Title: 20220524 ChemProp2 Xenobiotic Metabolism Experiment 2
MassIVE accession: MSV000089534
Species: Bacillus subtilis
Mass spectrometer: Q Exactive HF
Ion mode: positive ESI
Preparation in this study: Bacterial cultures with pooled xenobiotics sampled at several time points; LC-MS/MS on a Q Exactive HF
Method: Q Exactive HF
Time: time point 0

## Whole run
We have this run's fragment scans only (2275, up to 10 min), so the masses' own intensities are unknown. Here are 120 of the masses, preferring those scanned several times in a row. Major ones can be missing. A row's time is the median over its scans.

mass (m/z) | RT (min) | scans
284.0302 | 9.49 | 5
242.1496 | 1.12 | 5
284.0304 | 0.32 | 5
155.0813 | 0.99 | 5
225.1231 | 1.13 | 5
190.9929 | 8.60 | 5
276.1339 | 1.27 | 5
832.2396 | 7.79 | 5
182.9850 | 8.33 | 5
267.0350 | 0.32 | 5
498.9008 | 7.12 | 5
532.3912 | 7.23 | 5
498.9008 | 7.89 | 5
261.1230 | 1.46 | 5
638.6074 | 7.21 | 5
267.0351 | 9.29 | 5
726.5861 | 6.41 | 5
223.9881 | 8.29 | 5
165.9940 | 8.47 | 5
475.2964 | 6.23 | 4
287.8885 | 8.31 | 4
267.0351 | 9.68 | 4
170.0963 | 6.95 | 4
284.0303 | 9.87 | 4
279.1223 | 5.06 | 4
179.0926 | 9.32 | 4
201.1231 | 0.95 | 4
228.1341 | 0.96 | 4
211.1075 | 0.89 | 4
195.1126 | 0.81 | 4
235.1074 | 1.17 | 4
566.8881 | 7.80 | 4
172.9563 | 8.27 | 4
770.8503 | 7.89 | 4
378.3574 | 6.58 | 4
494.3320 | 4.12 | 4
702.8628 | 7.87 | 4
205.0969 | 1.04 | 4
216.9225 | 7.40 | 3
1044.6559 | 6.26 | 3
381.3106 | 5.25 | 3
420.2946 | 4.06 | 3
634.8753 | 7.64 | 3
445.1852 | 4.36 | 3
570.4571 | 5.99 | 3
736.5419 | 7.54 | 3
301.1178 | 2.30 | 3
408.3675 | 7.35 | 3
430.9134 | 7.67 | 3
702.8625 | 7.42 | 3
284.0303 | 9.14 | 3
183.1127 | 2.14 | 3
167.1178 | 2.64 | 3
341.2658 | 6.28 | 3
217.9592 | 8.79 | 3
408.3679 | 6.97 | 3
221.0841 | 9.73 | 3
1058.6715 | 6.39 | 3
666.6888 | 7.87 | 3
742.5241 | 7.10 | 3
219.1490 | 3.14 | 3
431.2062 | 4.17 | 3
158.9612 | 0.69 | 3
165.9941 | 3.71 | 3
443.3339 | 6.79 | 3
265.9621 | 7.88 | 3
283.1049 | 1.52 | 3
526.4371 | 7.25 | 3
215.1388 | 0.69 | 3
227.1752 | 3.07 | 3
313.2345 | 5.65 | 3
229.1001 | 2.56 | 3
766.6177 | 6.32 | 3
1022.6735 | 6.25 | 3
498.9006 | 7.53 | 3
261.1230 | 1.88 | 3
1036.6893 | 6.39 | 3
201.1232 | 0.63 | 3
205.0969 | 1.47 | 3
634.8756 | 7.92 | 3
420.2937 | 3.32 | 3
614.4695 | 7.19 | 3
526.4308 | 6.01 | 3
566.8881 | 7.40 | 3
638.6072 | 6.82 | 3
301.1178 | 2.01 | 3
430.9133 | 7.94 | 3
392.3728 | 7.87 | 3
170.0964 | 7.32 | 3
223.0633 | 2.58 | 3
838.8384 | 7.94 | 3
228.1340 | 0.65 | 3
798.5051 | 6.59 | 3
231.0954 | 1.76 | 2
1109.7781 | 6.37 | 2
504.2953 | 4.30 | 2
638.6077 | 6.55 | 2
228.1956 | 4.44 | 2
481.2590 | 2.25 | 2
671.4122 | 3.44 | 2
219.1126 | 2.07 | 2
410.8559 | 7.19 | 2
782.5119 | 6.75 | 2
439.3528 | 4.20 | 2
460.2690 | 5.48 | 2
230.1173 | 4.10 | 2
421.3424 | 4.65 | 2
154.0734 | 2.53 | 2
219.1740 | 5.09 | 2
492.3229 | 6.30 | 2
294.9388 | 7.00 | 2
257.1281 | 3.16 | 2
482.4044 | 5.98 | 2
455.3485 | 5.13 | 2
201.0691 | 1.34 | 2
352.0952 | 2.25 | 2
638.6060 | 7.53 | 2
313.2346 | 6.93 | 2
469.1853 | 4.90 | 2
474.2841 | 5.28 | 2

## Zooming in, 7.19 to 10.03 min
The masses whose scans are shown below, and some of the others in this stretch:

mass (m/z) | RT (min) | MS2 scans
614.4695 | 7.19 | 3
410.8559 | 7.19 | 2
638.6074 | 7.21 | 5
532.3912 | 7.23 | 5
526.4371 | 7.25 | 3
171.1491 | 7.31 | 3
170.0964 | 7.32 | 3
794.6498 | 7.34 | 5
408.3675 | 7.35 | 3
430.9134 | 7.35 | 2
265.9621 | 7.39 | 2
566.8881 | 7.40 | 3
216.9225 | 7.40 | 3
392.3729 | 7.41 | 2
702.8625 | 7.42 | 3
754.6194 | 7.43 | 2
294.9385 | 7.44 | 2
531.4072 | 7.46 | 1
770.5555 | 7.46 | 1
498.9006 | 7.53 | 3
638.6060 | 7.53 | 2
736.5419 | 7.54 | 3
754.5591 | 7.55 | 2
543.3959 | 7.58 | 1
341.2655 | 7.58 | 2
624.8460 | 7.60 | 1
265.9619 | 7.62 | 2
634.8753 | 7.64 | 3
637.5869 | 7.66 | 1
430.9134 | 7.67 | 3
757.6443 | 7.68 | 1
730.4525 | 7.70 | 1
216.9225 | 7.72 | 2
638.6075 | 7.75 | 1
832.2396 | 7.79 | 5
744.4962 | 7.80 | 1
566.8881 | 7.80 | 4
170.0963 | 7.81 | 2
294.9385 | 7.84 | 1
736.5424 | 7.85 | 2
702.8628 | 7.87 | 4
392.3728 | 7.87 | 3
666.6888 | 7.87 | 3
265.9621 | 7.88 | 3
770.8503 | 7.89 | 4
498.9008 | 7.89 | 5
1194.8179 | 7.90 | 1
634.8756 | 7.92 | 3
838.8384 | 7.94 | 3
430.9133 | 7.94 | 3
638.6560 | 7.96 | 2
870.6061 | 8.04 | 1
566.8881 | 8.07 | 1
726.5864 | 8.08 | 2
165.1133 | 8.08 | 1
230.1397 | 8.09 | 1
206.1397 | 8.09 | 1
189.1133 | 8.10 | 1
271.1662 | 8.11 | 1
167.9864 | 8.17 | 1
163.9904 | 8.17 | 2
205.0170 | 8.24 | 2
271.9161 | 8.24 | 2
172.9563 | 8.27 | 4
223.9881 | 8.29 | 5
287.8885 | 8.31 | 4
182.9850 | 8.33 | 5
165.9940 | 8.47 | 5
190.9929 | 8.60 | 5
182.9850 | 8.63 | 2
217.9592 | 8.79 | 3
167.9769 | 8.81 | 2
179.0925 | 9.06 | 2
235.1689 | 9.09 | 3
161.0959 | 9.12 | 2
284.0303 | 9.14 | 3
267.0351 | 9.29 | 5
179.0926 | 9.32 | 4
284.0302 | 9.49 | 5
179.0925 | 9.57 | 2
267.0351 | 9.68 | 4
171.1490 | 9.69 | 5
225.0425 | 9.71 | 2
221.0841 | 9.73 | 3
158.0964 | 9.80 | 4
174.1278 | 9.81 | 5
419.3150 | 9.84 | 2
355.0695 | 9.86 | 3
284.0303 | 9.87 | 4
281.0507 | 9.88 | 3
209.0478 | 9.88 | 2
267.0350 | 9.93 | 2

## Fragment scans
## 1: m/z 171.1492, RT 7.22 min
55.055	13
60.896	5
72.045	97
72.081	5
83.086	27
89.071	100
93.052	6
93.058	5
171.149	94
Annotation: Ion C9H19N2O+, likely [M+H]+ of C9H18N2O; structure open. (p = 0.90).
Peak assignments: m/z 55.055 C4H7+; m/z 72.045 C3H6NO+ loss of C6H13N; m/z 72.081 C4H10N+ loss of C5H9NO; m/z 83.086 C6H11+ loss of C3H8N2O; m/z 89.071 C3H9N2O+ loss of C6H10; m/z 171.149 precursor
Ranked candidates for C9H18N2O [M+H]+: 0.28 3-Cyclohexyl-1,1-dimethylurea, CN(C)C(=O)NC1CCCCC1; 0.72 other

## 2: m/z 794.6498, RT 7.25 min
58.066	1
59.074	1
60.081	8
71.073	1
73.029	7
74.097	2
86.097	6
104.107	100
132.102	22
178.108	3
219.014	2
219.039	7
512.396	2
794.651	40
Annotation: Ion formula probably C47H88NO8+. (p = 0.67).
Peak assignments: m/z 60.081 C3H10N+; m/z 73.029 C3H5O2+; m/z 86.097 C5H12N+; m/z 104.107 C5H14NO+; m/z 132.102 C6H14NO2+; m/z 794.651 precursor

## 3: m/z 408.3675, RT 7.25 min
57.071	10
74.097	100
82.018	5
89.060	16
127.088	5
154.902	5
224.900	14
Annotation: Ion formula probably C22H50NO5+. The call may need more than this one scan. (p = 0.75).
Peak assignments: m/z 57.071 C4H9+

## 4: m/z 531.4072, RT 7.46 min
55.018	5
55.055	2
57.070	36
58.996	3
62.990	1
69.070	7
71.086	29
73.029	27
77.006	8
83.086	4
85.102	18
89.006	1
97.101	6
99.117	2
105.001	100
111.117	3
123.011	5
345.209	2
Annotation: [M+H]+ of C30H58O5S; probably CCCCCCCCCCCCOC(=O)CCSCCC(=O)OCCCCCCC(O)CCCCC or a near isomer. (p = 0.87). Class: Carboxylic acids and derivatives.
Peak assignments: m/z 55.018 C3H3O+; m/z 57.070 C4H9+; m/z 69.070 C5H9+; m/z 71.086 C5H11+; m/z 73.029 C3H5O2+; m/z 77.006 C2H5OS+; m/z 85.102 C6H13+; m/z 97.101 C7H13+; m/z 105.001 C3H5O2S+; m/z 123.011 C3H7O3S+

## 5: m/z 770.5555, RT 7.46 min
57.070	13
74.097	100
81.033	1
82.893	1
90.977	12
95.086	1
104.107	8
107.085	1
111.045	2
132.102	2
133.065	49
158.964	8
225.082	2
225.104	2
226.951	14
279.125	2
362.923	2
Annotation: By mass alone: 104.107 C5H14NO+, 74.097 C4H12N+.

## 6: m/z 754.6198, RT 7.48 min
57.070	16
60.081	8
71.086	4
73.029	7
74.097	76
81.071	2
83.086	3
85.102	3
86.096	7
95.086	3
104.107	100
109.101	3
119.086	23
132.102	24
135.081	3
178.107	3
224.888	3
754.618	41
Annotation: Ion formula probably C44H84NO8+.
Peak assignments: m/z 57.070 C4H9+; m/z 60.081 C3H10N+; m/z 73.029 C3H5O2+; m/z 74.097 C4H12N+; m/z 86.096 C5H12N+; m/z 104.107 C5H14NO+; m/z 119.086 C9H11+; m/z 132.102 C6H14NO2+; m/z 754.618 precursor

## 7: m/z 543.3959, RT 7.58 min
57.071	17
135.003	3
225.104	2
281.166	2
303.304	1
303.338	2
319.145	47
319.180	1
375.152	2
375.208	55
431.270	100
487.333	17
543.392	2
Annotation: Ion formula probably C34H56O3P+. (p = 0.63). Class: Benzene and substituted derivatives.
Peak assignments: m/z 57.071 C4H9+; m/z 319.145 C18H24O3P+; m/z 375.208 C22H32O3P+; m/z 431.270 C26H40O3P+; m/z 487.333 C30H48O3P+ loss of C4H8; m/z 543.392 precursor

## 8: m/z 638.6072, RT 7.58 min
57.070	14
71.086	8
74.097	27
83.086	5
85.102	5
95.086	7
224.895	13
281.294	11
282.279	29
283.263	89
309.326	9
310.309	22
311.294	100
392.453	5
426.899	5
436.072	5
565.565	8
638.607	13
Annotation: Ion formula C40H80NO4+; adduct and structure open. (p = 0.95).
Peak assignments: m/z 57.070 C4H9+; m/z 71.086 C5H11+; m/z 83.086 C6H11+; m/z 85.102 C6H13+; m/z 95.086 C7H11+; m/z 282.279 C18H36NO+; m/z 283.263 C18H35O2+; m/z 638.607 precursor

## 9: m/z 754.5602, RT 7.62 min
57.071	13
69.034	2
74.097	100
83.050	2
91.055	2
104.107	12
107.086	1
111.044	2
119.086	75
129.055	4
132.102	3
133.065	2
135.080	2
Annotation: Tentative formulas, best first: C46H76NO7+, score 0.75. If right, neutral C46H75NO7, [M+H]+. If C46H76NO7+: assigned ions: 119.086 C9H11+, 104.107 C5H14NO+, 74.097 C4H12N+, 57.071 C4H9+.

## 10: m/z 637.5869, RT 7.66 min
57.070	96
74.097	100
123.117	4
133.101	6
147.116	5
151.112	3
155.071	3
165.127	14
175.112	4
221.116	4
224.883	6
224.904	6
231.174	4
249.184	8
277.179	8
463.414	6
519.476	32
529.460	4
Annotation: By mass alone: 165.127 C11H17O+, 133.101 C10H13+, 74.097 C4H12N+.

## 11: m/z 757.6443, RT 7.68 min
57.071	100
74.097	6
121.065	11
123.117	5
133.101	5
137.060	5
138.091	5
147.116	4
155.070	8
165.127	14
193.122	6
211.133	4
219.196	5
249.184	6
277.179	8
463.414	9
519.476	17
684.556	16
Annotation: By mass alone: 165.127 C11H17O+, 155.070 C8H11O3+, 138.091 C8H12NO+, 133.101 C10H13+, 123.117 C9H15+, 121.065 C8H9O+, 74.097 C4H12N+.

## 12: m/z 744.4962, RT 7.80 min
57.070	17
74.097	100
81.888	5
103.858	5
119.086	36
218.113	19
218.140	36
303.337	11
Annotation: By mass alone: 119.086 C9H11+, 57.070 C4H9+.

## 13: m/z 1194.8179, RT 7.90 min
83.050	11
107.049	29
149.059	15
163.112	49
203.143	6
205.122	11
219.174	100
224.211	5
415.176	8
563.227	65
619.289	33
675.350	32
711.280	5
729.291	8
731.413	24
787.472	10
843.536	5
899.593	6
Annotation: [M+NH4]+ of C73H108O12, probably Antioxidant 1010, CC(C)(C)c1cc(CCC(=O)OCC(COC(=O)CCc2cc(C(C)(C)C)c(O)c(C(C)(C)C)c2)(COC(=O)CCc2cc(C(C)(C)C)c(O)c(C(C)(C)C)c2)COC(=O)CCc2cc(C(C)(C)C)c(O)c(C(C)(C)C)c2)cc(C(C)(C)C)c1O. (p = 0.85).
Peak assignments: m/z 83.050 C5H7O+; m/z 107.049 C7H7O+ hydroxybenzyl; m/z 149.059 C9H9O2+; m/z 163.112 C11H15O+; m/z 203.143 C14H19O+; m/z 205.122 C13H17O2+; m/z 219.174 C15H23O+ from *Cc1cc(C(C)(C)C)c(O)c(C(C)(C)C)c1; m/z 415.176 C23H27O7+; m/z 729.291 C41H45O12+
Ranked candidates for C73H108O12 [M+NH4]+: 0.85 Antioxidant 1010, CC(C)(C)c1cc(CCC(=O)OCC(COC(=O)CCc2cc(C(C)(C)C)c(O)c(C(C)(C)C)c2)(COC(=O)CCc2cc(C(C)(C)C)c(O)c(C(C)(C)C)c2)COC(=O)CCc2cc(C(C)(C)C)c(O)c(C(C)(C)C)c2)cc(C(C)(C)C)c1O; 0.15 other

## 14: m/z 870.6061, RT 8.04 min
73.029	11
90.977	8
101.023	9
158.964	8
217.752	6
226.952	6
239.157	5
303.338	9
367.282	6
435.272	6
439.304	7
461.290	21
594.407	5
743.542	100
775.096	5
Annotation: By mass alone: 101.023 C4H5O3+, 73.029 C3H5O2+.

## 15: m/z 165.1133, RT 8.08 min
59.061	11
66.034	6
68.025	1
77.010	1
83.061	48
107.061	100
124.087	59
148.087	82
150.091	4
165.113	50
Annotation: Ion formula C8H13N4+; adduct and structure open. (p = 1.00).
Peak assignments: m/z 59.061 C2H7N2+; m/z 66.034 C4H4N+ loss of C4H9N3; m/z 83.061 C4H7N2+ loss of C4H6N2; m/z 107.061 C6H7N2+ loss of C2H6N2; m/z 124.087 C6H10N3+ loss of C2H3N; m/z 148.087 C8H10N3+ loss of NH3; m/z 165.113 precursor

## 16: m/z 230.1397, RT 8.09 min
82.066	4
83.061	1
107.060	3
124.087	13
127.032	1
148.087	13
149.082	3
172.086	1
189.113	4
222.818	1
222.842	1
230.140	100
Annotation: Ion formula C12H16N5+; adduct and structure open. (p = 1.00). Class: Diazines.
Peak assignments: m/z 82.066 C5H8N+; m/z 83.061 C4H7N2+; m/z 107.060 C6H7N2+; m/z 124.087 C6H10N3+; m/z 148.087 C8H10N3+ loss of C4H6N2; m/z 149.082 C7H9N4+ loss of C5H7N; m/z 172.086 C10H10N3+ loss of C2H6N2; m/z 189.113 C10H13N4+ loss of C2H3N; m/z 230.140 precursor

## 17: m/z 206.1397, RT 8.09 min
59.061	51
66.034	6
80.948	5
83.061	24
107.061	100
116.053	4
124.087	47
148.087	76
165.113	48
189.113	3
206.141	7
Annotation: Ion formula C10H16N5+; adduct and structure open. (p = 1.00).
Peak assignments: m/z 59.061 C2H7N2+; m/z 66.034 C4H4N+; m/z 83.061 C4H7N2+; m/z 107.061 C6H7N2+ loss of C4H9N3; m/z 124.087 C6H10N3+ loss of C4H6N2; m/z 148.087 C8H10N3+ loss of C2H6N2; m/z 165.113 C8H13N4+ loss of C2H3N; m/z 206.141 precursor

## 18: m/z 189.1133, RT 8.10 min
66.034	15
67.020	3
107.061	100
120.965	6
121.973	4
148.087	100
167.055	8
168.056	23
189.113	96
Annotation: Ion formula C10H13N4+; adduct and structure open. May be an in-source fragment. (p = 1.00).
Peak assignments: m/z 66.034 C4H4N+; m/z 107.061 C6H7N2+ loss of C4H6N2; m/z 148.087 C8H10N3+ loss of C2H3N; m/z 189.113 precursor

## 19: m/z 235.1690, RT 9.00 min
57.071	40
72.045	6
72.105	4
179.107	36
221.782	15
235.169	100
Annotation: Ion C15H23O2+, likely [M+H]+ of C15H22O2; structure open. (p = 0.91).
Peak assignments: m/z 57.071 C4H9+; m/z 179.107 C11H15O2+ loss of C4H8; m/z 235.169 precursor
Ranked candidates for C15H22O2 [M+H]+: 0.34 3,5-Ditert-butyl-4-hydroxybenzaldehyde, CC(C)(C)c1cc(C=O)cc(C(C)(C)C)c1O; 0.05 3,5-Di-tert-butylsalicylaldehyde, CC(C)(C)c1cc(C=O)c(O)c(C(C)(C)C)c1; 0.61 other

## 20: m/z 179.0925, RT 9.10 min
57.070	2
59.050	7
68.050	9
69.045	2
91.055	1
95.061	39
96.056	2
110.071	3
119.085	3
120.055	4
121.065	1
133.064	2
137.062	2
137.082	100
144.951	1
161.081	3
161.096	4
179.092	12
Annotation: Ion formula C8H11N4O+; adduct and structure open. (p = 1.00).
Peak assignments: m/z 59.050 C3H7O+; m/z 68.050 C4H6N+; m/z 95.061 C5H7N2+ loss of C3H4N2O; m/z 120.055 C6H6N3+ loss of C2H5NO; m/z 137.082 C6H9N4+ loss of C2H2O; m/z 179.092 precursor

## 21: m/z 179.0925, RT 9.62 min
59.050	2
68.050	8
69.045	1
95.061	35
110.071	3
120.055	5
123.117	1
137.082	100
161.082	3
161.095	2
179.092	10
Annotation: Ion formula C8H11N4O+; adduct and structure open. (p = 1.00).
Peak assignments: m/z 68.050 C4H6N+; m/z 95.061 C5H7N2+ loss of C3H4N2O; m/z 120.055 C6H6N3+ loss of C2H5NO; m/z 137.082 C6H9N4+ loss of C2H2O; m/z 179.092 precursor

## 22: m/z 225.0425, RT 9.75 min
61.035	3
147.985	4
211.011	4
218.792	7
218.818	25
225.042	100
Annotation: Reads as inorganic or metal-containing ion. (p = 0.65)

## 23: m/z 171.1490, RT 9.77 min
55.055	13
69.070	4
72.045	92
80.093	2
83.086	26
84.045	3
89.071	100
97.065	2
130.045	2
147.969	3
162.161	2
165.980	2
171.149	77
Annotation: Ion C9H19N2O+, likely [M+H]+ of C9H18N2O; structure open. (p = 0.90).
Peak assignments: m/z 55.055 C4H7+; m/z 69.070 C5H9+; m/z 72.045 C3H6NO+ loss of C6H13N; m/z 83.086 C6H11+ loss of C3H8N2O; m/z 89.071 C3H9N2O+ loss of C6H10; m/z 171.149 precursor
Ranked candidates for C9H18N2O [M+H]+: 0.28 3-Cyclohexyl-1,1-dimethylurea, CN(C)C(=O)NC1CCCCC1; 0.72 other

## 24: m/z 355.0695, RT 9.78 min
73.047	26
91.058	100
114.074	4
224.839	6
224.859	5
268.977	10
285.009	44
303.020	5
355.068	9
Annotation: Reads as siloxane background ion. (p = 0.95)

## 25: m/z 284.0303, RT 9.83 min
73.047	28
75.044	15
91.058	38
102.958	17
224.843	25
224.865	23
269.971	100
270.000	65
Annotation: Reads as inorganic or metal-containing ion. This scan alone may not settle the call. (p = 0.66)

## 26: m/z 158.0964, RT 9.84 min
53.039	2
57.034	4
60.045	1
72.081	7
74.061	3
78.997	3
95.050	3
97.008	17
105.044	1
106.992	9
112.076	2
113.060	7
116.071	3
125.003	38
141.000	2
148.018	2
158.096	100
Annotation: Ion formula C11H12N+; adduct and structure open. May be an in-source fragment.

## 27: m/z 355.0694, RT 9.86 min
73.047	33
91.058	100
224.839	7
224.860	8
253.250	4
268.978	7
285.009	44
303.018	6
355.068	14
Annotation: Reads as siloxane background ion. (p = 0.95)

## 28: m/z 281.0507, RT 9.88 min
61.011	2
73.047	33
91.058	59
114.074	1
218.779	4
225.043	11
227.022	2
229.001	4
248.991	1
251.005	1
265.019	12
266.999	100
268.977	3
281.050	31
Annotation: Reads as siloxane background ion. (p = 0.95)

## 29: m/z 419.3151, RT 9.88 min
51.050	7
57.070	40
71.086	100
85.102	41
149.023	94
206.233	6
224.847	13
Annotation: Ion C26H43O4+, likely [M+H]+ of C26H42O4; structure open. (p = 0.97). Class: Benzene and substituted derivatives.
Peak assignments: m/z 57.070 C4H9+; m/z 71.086 C5H11+; m/z 85.102 C6H13+; m/z 149.023 C8H5O3+

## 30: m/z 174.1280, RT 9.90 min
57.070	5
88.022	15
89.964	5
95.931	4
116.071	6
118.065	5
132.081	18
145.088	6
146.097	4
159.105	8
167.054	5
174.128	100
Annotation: Tentatively 2,2,4-Trimethyl-1,2-dihydroquinoline, CC1=CC(C)(C)Nc2ccccc21 (C12H15N, [M+H]+). (p = 0.53).
Peak assignments: m/z 57.070 C4H9+; m/z 118.065 C8H8N+ loss of C4H8; m/z 132.081 C9H10N+ loss of C3H6; m/z 145.088 C10H11N+•; m/z 146.097 C10H12N+ loss of C2H4; m/z 159.105 C11H13N+•; m/z 174.128 precursor
Ranked candidates for C12H15N [M+H]+: 0.53 2,2,4-Trimethyl-1,2-dihydroquinoline, CC1=CC(C)(C)Nc2ccccc21; 0.47 other

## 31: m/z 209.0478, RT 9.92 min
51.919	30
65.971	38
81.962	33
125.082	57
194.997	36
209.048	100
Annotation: Reads as inorganic or metal-containing ion. This scan alone may not settle the call. (p = 0.78)

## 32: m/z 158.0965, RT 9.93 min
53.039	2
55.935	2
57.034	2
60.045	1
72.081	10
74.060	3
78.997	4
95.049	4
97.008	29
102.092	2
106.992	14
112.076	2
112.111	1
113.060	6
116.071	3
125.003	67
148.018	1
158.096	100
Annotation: Ion formula C11H12N+; adduct and structure open. May be an in-source fragment. Much of the strong signal is not assigned to this ion.

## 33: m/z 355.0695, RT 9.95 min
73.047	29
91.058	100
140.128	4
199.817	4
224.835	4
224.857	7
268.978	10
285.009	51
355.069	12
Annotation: Reads as siloxane background ion. (p = 0.95)

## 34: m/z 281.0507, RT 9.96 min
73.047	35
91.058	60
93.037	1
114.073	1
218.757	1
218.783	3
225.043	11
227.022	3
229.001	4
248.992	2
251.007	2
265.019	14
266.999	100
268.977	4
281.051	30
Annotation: Reads as siloxane background ion. (p = 0.95)

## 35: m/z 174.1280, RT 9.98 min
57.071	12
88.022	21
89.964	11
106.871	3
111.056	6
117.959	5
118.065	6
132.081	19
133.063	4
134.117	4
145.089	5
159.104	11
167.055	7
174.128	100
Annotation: Ion formula C12H16N+; adduct and structure open.

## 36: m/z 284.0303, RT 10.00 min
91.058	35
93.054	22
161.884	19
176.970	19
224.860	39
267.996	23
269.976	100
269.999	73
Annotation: Reads as inorganic or metal-containing ion. This scan alone may not settle the call. (p = 0.64)

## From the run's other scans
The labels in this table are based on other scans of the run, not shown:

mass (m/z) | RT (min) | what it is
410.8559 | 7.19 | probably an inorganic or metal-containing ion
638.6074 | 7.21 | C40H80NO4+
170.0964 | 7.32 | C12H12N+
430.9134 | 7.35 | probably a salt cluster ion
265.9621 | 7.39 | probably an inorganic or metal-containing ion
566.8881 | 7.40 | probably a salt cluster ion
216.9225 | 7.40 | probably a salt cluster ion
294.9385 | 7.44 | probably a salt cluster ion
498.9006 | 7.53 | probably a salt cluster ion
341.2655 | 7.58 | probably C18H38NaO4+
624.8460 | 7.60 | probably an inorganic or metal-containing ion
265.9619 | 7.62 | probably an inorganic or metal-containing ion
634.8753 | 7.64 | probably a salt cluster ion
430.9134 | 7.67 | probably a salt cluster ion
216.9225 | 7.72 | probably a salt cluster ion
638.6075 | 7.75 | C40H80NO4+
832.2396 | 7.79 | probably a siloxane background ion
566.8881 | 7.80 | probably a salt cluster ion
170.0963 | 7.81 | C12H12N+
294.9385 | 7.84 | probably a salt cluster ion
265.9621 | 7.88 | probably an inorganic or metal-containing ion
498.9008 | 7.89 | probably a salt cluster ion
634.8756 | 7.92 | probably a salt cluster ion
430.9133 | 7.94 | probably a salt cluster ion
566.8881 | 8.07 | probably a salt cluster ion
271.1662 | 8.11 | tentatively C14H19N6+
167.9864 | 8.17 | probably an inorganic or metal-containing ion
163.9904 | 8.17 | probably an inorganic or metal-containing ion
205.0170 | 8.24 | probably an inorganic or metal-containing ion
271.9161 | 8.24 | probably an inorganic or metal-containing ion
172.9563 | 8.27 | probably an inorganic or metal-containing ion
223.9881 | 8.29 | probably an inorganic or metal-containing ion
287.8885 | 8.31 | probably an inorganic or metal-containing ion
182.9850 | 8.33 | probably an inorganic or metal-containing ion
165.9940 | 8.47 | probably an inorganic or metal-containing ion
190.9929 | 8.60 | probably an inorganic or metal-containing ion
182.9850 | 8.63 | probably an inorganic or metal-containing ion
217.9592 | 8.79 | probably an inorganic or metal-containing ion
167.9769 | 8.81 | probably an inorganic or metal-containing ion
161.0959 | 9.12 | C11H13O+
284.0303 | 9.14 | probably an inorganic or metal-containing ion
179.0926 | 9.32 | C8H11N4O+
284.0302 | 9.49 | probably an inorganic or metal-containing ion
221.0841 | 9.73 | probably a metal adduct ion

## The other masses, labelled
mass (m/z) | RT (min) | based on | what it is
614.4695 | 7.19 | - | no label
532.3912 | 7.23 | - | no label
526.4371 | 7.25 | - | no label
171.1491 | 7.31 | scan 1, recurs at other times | probably C9H18N2O [M+H]+ (perhaps background, or a peak's tail)
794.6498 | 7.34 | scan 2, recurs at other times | tentatively C47H88NO8+ (perhaps background, or a peak's tail)
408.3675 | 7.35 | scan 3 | tentatively C22H50NO5+
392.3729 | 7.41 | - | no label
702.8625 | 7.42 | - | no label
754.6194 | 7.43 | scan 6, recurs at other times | tentatively C44H84NO8+ (perhaps background, or a peak's tail)
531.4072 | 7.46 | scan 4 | likely CCCCCCCCCCCCOC(=O)CCSCCC(=O)OCCCCCCC(O)CCCCC or an isomer, C30H58O5S [M+H]+, usually a lab contaminant
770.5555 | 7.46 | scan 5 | no label
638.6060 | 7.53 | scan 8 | C40H80NO4+
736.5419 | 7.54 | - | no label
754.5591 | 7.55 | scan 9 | no label
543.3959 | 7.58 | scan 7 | tentatively C34H56O3P+
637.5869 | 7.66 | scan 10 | no label
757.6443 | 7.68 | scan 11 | no label
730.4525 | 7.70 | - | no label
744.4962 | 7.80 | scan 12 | no label
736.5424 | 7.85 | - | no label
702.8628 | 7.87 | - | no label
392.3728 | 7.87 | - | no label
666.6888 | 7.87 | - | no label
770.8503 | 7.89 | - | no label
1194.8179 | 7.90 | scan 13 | likely Antioxidant 1010, C73H108O12 [M+NH4]+, usually a lab contaminant
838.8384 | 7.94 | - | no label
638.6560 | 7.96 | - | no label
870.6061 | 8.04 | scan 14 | no label
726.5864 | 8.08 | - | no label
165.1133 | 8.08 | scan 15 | C8H13N4+
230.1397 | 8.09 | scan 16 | C12H16N5+
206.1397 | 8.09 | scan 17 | C10H16N5+
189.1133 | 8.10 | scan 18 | C10H13N4+
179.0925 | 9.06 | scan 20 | C8H11N4O+
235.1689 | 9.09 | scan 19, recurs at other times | probably C15H22O2 [M+H]+ (perhaps background, or a peak's tail)
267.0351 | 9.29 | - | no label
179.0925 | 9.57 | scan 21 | C8H11N4O+
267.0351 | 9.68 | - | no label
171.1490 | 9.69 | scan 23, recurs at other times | probably C9H18N2O [M+H]+ (perhaps background, or a peak's tail)
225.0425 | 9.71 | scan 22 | probably an inorganic or metal-containing ion
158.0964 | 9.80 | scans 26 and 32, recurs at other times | probably C11H12N+ (perhaps background, or a peak's tail)
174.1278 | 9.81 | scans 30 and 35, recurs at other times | tentatively 2,2,4-Trimethyl-1,2-dihydroquinoline, C12H15N [M+H]+, usually a lab contaminant (perhaps background, or a peak's tail)
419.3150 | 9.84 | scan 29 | probably C26H42O4 [M+H]+
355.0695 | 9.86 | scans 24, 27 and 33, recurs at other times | probably a siloxane background ion (perhaps background, or a peak's tail)
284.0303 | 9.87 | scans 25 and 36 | probably an inorganic or metal-containing ion
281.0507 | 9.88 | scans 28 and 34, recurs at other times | probably a siloxane background ion (perhaps background, or a peak's tail)
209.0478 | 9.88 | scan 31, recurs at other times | probably an inorganic or metal-containing ion (perhaps background, or a peak's tail)
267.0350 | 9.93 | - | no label